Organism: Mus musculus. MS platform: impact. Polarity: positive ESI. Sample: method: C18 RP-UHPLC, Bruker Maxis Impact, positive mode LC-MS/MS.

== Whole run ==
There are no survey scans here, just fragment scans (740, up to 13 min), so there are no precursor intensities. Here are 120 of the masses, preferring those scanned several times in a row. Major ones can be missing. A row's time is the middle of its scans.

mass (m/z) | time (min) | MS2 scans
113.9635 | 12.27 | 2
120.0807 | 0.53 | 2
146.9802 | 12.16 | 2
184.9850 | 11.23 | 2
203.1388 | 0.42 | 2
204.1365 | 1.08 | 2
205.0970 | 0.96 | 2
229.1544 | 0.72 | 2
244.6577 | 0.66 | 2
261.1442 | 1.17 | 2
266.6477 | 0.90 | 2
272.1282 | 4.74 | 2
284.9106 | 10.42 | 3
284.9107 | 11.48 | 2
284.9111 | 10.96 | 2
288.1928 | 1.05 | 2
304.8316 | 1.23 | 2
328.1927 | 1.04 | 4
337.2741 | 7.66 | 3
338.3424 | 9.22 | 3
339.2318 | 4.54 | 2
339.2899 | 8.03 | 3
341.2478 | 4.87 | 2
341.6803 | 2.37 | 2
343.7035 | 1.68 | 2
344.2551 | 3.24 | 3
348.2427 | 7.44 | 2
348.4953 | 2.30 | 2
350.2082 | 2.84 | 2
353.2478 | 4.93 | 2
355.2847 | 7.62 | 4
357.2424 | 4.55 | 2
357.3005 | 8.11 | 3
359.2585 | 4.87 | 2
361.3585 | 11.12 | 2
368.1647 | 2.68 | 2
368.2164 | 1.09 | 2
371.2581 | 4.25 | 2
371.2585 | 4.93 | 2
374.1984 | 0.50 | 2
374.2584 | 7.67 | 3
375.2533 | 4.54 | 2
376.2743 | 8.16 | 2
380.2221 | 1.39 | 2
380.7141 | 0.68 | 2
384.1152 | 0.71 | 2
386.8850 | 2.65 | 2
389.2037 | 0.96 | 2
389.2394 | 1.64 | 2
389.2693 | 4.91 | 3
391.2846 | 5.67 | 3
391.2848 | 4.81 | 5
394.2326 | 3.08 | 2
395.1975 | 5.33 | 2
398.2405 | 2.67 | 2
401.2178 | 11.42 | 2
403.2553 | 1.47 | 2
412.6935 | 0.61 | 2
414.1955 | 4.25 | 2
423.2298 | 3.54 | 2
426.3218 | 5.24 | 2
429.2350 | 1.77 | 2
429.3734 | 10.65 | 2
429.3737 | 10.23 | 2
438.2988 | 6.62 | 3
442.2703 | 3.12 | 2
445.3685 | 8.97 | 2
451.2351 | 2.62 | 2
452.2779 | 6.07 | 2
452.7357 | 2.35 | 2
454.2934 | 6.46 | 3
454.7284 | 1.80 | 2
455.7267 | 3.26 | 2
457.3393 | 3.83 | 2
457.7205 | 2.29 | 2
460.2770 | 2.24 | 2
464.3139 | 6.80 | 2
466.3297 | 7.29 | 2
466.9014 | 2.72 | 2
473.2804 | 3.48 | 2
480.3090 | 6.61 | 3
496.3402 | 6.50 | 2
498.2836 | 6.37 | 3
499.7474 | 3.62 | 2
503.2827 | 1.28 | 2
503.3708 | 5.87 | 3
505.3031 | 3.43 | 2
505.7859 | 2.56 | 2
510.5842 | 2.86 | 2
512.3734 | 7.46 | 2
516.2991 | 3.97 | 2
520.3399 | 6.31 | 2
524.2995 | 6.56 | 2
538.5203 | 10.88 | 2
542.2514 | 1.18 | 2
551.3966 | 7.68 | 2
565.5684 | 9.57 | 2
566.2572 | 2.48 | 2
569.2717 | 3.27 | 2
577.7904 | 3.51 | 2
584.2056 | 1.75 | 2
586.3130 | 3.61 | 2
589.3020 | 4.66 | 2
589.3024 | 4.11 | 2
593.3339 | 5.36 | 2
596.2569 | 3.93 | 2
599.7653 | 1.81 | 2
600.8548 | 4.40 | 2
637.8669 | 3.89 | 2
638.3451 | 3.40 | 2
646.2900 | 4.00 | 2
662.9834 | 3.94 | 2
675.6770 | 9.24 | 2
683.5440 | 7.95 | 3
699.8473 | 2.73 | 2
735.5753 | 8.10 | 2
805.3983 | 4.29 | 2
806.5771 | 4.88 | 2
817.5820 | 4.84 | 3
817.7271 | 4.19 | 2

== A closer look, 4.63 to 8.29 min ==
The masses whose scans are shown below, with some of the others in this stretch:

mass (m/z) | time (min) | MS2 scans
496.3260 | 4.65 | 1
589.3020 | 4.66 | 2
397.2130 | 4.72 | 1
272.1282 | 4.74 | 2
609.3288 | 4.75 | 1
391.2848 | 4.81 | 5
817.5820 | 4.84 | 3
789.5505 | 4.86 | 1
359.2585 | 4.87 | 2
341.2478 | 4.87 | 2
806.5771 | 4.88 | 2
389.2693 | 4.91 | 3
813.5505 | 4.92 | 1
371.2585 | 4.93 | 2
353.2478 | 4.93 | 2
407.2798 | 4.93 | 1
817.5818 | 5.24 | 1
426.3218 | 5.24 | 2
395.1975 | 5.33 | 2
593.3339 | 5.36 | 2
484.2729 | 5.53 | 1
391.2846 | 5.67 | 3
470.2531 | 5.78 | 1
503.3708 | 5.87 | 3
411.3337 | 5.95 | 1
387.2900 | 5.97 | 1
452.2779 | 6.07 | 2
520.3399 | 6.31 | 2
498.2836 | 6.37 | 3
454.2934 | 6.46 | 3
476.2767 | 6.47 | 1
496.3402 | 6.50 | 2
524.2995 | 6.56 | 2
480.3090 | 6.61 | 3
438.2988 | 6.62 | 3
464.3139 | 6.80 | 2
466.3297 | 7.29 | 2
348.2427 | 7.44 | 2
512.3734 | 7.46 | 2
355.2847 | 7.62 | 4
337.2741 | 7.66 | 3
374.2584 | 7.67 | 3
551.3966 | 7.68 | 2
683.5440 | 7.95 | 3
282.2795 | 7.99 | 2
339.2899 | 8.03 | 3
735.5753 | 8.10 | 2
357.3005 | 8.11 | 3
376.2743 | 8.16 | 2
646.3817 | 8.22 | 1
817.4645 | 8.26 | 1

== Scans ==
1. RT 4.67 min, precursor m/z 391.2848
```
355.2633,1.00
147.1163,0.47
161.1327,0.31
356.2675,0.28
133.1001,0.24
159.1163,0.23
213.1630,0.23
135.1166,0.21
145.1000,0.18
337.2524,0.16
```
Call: [M+H-H2O]+, C24H40O5, CC(CCC(=O)O)C1CCC2C3C(O)CC4CC(O)CCC4(C)C3CC(O)C12C, cholic acid [level 2] Could also be 1,3,12-Trihydroxycholan-24-oic acid (CC(CCC(=O)O)C1CCC2C3CCC4CC(O)CC(O)C4(C)C3CC(O)C12C).
Peaks: 135.1166 C10H15+; 147.1163 C11H15+; 159.1163 C12H15+; 161.1327 C12H17+; 213.1630 C16H21+; 337.2524 C24H33O+; 355.2633 C24H35O2+

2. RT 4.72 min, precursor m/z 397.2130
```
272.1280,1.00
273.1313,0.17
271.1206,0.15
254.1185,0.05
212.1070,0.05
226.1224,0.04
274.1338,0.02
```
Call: Composition C23H29N2O4+; not identified further. (p = 0.97).
Peaks: 212.1070 C14H14NO+; 226.1224 C15H16NO+; 254.1185 C16H16NO2+; 271.1206 C16H17NO3+•; 272.1280 C16H18NO3+

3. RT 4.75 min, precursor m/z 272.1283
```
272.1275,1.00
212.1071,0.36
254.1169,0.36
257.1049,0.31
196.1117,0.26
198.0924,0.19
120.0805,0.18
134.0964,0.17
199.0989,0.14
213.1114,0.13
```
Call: Composition C16H18NO3+; not identified further. (p = 0.99).
Peaks: 134.0964 C9H12N+; 196.1117 C14H14N+; 199.0989 C13H13NO+•; 212.1071 C14H14NO+; 254.1169 C16H16NO2+; 257.1049 C15H15NO3+•; 272.1275 precursor

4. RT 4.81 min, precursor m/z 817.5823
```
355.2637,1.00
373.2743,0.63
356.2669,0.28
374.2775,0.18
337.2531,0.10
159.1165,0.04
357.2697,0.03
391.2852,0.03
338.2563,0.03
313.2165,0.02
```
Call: Appears at about the same time as scan 1, and together they fit one molecule, C24H40O5, as [M+H-H2O]+ there and [2M+H]+ here. That would make the ion C48H81O10+.
Peaks: 337.2531 C24H33O+; 355.2637 C24H35O2+; 373.2743 C24H37O3+

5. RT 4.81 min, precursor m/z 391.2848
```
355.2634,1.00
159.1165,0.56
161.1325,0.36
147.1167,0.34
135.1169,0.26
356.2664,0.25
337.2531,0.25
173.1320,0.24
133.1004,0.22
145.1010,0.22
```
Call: Likely formula C24H38O4 ([M+H]+, ion C24H39O4+). (p = 0.81).
Peaks: 133.1004 C10H13+; 135.1169 C10H15+; 145.1010 C11H13+; 147.1167 C11H15+; 159.1165 C12H15+; 161.1325 C12H17+; 173.1320 C13H17+; 337.2531 C24H33O+; 355.2634 C24H35O2+
Ranked candidates: 16% CC(CCC(=O)O)C1CCC2C3CC(=O)C4CC(O)CCC4(C)C3CCC12C as [M+H]+; 6% 3beta,7beta-Dihydroxychol-5-en-24-oic Acid, CC(CCC(=O)O)C1CCC2C3C(O)C=C4CC(O)CCC4(C)C3CCC12C as [M+H]+; 4% Muricholic acid, CC(CCC(=O)O)C1CCC2C3C(O)C(O)C4CC(O)CCC4(C)C3CCC12C as [M+H-H2O]+; 4% 12alpha-hydroxy-3-oxo-5beta-cholan-24-oate, CC(CCC(=O)O)C1CCC2C3CCC4CC(=O)CCC4(C)C3CC(O)C12C as [M+H]+; 70% none of these

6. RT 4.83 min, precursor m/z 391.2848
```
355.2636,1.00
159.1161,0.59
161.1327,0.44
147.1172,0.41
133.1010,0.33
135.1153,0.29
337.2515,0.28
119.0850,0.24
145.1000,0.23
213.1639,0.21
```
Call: Likely formula C24H38O4 ([M+H]+, ion C24H39O4+). (p = 0.80).
Peaks: 119.0850 C9H11+; 133.1010 C10H13+; 147.1172 C11H15+; 159.1161 C12H15+; 161.1327 C12H17+; 213.1639 C16H21+; 337.2515 C24H33O+; 355.2636 C24H35O2+
Ranked candidates: 16% CC(CCC(=O)O)C1CCC2C3CC(=O)C4CC(O)CCC4(C)C3CCC12C as [M+H]+; 6% 3beta,7beta-Dihydroxychol-5-en-24-oic Acid, CC(CCC(=O)O)C1CCC2C3C(O)C=C4CC(O)CCC4(C)C3CCC12C as [M+H]+; 4% Muricholic acid, CC(CCC(=O)O)C1CCC2C3C(O)C(O)C4CC(O)CCC4(C)C3CCC12C as [M+H-H2O]+; 4% 12alpha-hydroxy-3-oxo-5beta-cholan-24-oate, CC(CCC(=O)O)C1CCC2C3CCC4CC(=O)CCC4(C)C3CC(O)C12C as [M+H]+; 70% none of these

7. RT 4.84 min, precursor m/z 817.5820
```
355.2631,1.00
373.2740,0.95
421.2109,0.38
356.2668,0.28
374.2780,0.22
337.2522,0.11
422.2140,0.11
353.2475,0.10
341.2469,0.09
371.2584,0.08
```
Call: Elutes with scan 1, and the two masses fit one molecule, C24H40O5, as [M+H-H2O]+ there and [2M+H]+ here. That would make the ion C48H81O10+.
Peaks: 337.2522 C24H33O+; 341.2469 C23H33O2+; 353.2475 C24H33O2+; 355.2631 C24H35O2+; 371.2584 C24H35O3+; 373.2740 C24H37O3+

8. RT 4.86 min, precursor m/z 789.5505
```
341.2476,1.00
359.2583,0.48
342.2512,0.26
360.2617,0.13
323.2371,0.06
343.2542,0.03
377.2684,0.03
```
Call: Composition C46H77O10+; not identified further. (p = 1.00). Class: Steroids and steroid derivatives.
Peaks: 323.2371 C23H31O+; 341.2476 C23H33O2+; 359.2583 C23H35O3+

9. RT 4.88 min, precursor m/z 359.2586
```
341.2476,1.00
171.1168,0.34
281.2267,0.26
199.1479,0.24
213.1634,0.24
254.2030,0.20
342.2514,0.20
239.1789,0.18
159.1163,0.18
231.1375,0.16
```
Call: Composition C23H35O3+; not identified further. (p = 1.00). Class: Steroids and steroid derivatives.
Peaks: 159.1163 C12H15+; 171.1168 C13H15+; 199.1479 C15H19+; 213.1634 C16H21+; 231.1375 C15H19O2+; 239.1789 C18H23+; 254.2030 C19H26+•; 281.2267 C21H29+; 341.2476 C23H33O2+

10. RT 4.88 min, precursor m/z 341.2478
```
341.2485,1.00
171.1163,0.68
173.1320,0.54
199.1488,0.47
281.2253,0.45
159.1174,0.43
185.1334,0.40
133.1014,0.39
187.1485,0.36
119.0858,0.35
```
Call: Composition C23H33O2+; not identified further. (p = 1.00). Class: Steroids and steroid derivatives.
Peaks: 119.0858 C9H11+; 133.1014 C10H13+; 159.1174 C12H15+; 171.1163 C13H15+; 173.1320 C13H17+; 185.1334 C14H17+; 187.1485 C14H19+; 199.1488 C15H19+; 281.2253 C21H29+; 341.2485 precursor

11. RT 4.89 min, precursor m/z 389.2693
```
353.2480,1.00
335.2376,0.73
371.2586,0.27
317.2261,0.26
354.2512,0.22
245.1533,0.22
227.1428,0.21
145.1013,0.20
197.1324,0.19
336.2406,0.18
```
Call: Composition C24H37O4+; not identified further. (p = 1.00). Class: Steroids and steroid derivatives.
Peaks: 145.1013 C11H13+; 197.1324 C15H17+; 227.1428 C16H19O+; 245.1533 C16H21O2+; 317.2261 C24H29+; 335.2376 C24H31O+; 353.2480 C24H33O2+; 371.2586 C24H35O3+

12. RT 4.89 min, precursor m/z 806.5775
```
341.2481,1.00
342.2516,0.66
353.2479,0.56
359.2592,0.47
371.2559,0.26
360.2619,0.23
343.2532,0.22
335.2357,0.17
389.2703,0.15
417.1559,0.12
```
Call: Composition C46H80NO10+; not identified further. Another ion of the same compound would help confirm this. (p = 0.93).
Peaks: 335.2357 C24H31O+; 341.2481 C23H33O2+; 353.2479 C24H33O2+; 359.2592 C23H35O3+; 389.2703 C27H35NO+•; 417.1559 C22H25O8+

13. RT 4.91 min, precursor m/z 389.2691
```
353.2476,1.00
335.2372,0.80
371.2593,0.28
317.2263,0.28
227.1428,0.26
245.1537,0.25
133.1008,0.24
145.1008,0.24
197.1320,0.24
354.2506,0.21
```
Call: Composition C24H37O4+; not identified further. (p = 1.00).
Peaks: 133.1008 C10H13+; 145.1008 C11H13+; 197.1320 C15H17+; 227.1428 C16H19O+; 245.1537 C16H21O2+; 317.2263 C24H29+; 335.2372 C24H31O+; 353.2476 C24H33O2+; 371.2593 C24H35O3+

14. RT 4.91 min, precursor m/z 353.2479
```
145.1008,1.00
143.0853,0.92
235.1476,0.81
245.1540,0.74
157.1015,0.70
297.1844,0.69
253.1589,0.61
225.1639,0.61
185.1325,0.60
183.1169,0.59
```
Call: Composition C24H33O2+; not identified further. (p = 1.00). Class: Steroids and steroid derivatives. May be an in-source fragment.
Peaks: 143.0853 C11H11+; 145.1008 C11H13+; 157.1015 C12H13+; 183.1169 C14H15+; 185.1325 C14H17+; 225.1639 C17H21+; 235.1476 C18H19+; 245.1540 C16H21O2+; 253.1589 C18H21O+; 297.1844 C20H25O2+

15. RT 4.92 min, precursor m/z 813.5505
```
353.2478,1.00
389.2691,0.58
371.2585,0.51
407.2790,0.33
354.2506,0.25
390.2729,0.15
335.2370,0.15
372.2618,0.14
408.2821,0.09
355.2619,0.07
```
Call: Composition C48H77O10+; not identified further. (p = 1.00). Class: Steroids and steroid derivatives.
Peaks: 335.2370 C24H31O+; 353.2478 C24H33O2+; 355.2619 C24H35O2+; 371.2585 C24H35O3+; 389.2691 C24H37O4+; 407.2790 C24H39O5+

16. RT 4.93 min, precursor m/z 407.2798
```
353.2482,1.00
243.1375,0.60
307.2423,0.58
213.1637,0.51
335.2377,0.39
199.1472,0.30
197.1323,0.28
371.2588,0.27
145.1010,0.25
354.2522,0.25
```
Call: 3-alpha-7-beta-12-keto, C24H38O5, [M+H]+, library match (level 2). SMILES C1CC2C3C(O)CC4CC(O)CCC4(C)C3CC(=O)C2(C)C1C(C)CCC(=O)O.
Peaks: 145.1010 C11H13+; 197.1323 C15H17+; 199.1472 C15H19+; 213.1637 C16H21+; 307.2423 C23H31+; 335.2377 C24H31O+; 353.2482 C24H33O2+; 371.2588 C24H35O3+

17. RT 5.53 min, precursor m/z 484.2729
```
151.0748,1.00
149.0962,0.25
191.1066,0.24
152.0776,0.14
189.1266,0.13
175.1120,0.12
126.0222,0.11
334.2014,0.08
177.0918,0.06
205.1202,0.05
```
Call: Likely formula C25H41NO6S ([M+H]+, ion C25H42NO6S+). (p = 0.94). Class: Prenol lipids.
Peaks: 126.0222 C2H8NO3S+; 149.0962 C10H13O+; 151.0748 C9H11O2+; 175.1120 C12H15O+; 177.0918 C11H13O2+; 189.1266 C13H17O+; 191.1066 C12H15O2+; 334.2014 C19H28NO4+
Ranked candidates for C25H41NO6S [M+H]+: 20% Cc1c(O)cc2c(c1C)OC(C)(CCCC(C)CCCC(C)C(=O)NCCS(=O)(=O)O)CC2 (in silico); 80% none of these

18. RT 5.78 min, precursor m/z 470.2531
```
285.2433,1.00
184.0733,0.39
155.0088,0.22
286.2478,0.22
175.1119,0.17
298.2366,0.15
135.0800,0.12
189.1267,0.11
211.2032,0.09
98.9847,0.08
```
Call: Likely the lipid LPS 14:0 (C20H40NO9P, [M+H]+). (p = 0.70).
Peaks: 98.9847 H4O4P+; 135.0800 C9H11O+; 175.1119 C12H15O+; 184.0733 C5H15NO4P+; 189.1267 C13H17O+; 285.2433 C17H33O3+; 298.2366 C17H32NO3+

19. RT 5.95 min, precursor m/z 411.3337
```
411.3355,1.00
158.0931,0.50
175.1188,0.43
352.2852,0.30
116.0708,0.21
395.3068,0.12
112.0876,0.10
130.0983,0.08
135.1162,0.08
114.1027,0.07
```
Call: Level 3: C22H42N4O3 | [M+H]+ | FA 16:1 amide of arginine or isomer.
Peaks: 112.0876 C5H10N3+; 114.1027 C5H12N3+; 116.0708 C5H10NO2+; 130.0983 C5H12N3O+; 135.1162 C10H15+; 158.0931 C6H12N3O2+; 175.1188 C6H15N4O2+; 352.2852 C21H38NO3+; 411.3355 precursor

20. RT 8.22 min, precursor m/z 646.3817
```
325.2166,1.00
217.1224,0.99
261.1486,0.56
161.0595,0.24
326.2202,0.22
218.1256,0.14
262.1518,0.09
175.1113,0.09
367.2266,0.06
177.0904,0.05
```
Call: No annotation.

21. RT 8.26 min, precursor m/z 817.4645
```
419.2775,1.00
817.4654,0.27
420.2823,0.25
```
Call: Likely formula C50H66O8 ([M+Na]+, ion C50H66NaO8+). A better scan would help confirm this. (p = 0.73).
Ranked candidates for C50H66O8 [M+Na]+: 37% CC(C)(C)c1cc(C(C)(CC(=O)OCCOC(=O)CC(C)(c2ccc(O)c(C(C)(C)C)c2)c2ccc(O)c(C(C)(C)C)c2)c2ccc(O)c(C(C)(C)C)c2)ccc1O; 5% CC(C)(C)c1cc(O)ccc1C(C)(CC(=O)OCCOC(=O)CC(C)(c1ccc(O)cc1C(C)(C)C)c1ccc(O)cc1C(C)(C)C)c1ccc(O)cc1C(C)(C)C; 58% none of these

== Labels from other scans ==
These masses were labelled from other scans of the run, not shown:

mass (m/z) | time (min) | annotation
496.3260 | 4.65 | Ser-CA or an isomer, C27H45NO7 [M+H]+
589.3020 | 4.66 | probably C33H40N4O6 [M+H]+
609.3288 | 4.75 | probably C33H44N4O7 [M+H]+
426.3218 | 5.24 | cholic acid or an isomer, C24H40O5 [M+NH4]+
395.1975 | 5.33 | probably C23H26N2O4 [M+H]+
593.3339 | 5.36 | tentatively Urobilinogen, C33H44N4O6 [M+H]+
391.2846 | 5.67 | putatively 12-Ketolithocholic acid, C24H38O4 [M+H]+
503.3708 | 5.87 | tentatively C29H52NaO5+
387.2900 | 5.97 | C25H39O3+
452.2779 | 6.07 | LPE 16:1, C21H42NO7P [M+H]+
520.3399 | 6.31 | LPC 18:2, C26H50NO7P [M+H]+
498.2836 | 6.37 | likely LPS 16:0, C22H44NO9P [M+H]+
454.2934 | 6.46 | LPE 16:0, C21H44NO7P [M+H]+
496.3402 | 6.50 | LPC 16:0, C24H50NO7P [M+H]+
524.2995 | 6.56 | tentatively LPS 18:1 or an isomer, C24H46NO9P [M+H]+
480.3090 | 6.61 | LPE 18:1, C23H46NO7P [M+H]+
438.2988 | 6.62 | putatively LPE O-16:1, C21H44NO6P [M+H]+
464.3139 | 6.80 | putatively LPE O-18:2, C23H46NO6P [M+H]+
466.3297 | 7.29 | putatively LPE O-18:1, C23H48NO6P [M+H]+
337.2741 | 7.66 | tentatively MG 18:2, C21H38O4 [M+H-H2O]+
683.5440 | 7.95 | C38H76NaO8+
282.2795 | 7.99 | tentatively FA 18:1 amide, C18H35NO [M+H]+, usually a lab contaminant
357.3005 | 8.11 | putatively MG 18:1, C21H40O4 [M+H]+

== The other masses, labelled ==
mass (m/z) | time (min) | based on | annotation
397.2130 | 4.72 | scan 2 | C23H29N2O4+
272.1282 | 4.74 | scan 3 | C16H18NO3+
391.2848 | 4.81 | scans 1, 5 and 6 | putatively cholic acid or an isomer, C24H40O5 [M+H-H2O]+
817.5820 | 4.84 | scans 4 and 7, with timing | probably [2M+H]+ of the molecule that gives 391.2848 (putatively cholic acid or an isomer)
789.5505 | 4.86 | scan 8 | C46H77O10+
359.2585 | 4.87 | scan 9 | C23H35O3+
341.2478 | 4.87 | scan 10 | C23H33O2+
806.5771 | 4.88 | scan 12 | probably C46H80NO10+
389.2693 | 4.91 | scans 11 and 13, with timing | probably [M+H-H2O]+ of the molecule that gives 407.2798 (putatively 3-alpha-7-beta-12-keto)
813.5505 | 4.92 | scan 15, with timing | probably [2M+H]+ of the molecule that gives 407.2798 (putatively 3-alpha-7-beta-12-keto)
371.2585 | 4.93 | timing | probably [M+H-2H2O]+ of the molecule that gives 407.2798 (putatively 3-alpha-7-beta-12-keto)
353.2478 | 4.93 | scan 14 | C24H33O2+
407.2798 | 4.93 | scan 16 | putatively 3-alpha-7-beta-12-keto, C24H38O5 [M+H]+
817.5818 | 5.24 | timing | probably [2M+H]+ of the molecule that gives 426.3218 (cholic acid or an isomer)
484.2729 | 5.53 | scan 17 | probably C25H41NO6S [M+H]+
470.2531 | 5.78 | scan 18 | likely LPS 14:0, C20H40NO9P [M+H]+
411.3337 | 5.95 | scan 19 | tentatively FA 16:1 amide of arginine or an isomer, C22H42N4O3 [M+H]+
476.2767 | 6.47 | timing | probably [M+Na]+ of the molecule that gives 454.2934 (LPE 16:0)
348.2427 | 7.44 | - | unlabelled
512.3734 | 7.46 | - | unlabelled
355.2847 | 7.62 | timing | probably [M+H]+ of the molecule that gives 337.2741 (tentatively MG 18:2)
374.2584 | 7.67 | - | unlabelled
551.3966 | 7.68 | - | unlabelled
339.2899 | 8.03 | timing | probably [M+H-H2O]+ of the molecule that gives 357.3005 (putatively MG 18:1)
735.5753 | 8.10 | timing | probably [2M+Na]+ of the molecule that gives 357.3005 (putatively MG 18:1)
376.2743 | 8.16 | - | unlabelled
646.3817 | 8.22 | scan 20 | unlabelled
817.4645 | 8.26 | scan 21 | probably C50H66O8 [M+Na]+

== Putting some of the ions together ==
- At 4.81 min, 2 masses probably come from one molecule, putatively cholic acid or an isomer (C24H40O5): 391.2848 [M+H-H2O]+ and 817.5820 [2M+H]+.
- At 4.93 min, 4 masses probably come from one molecule, putatively 3-alpha-7-beta-12-keto (C24H38O5): 407.2798 [M+H]+, 389.2693 [M+H-H2O]+, 371.2585 [M+H-2H2O]+ and 813.5505 [2M+H]+.
- At 5.24 min, 2 masses probably come from one molecule, cholic acid or an isomer (C24H40O5): 426.3218 [M+NH4]+ and 817.5818 [2M+H]+.
- At 6.46 min, 2 masses probably come from one molecule, LPE 16:0 (C21H44NO7P): 454.2934 [M+H]+ and 476.2767 [M+Na]+.
- At 7.66 min, 2 masses probably come from one molecule, tentatively MG 18:2 (C21H38O4): 337.2741 [M+H-H2O]+ and 355.2847 [M+H]+.
- At 8.11 min, 3 masses probably come from one molecule, putatively MG 18:1 (C21H40O4): 357.3005 [M+H]+, 339.2899 [M+H-H2O]+ and 735.5753 [2M+Na]+.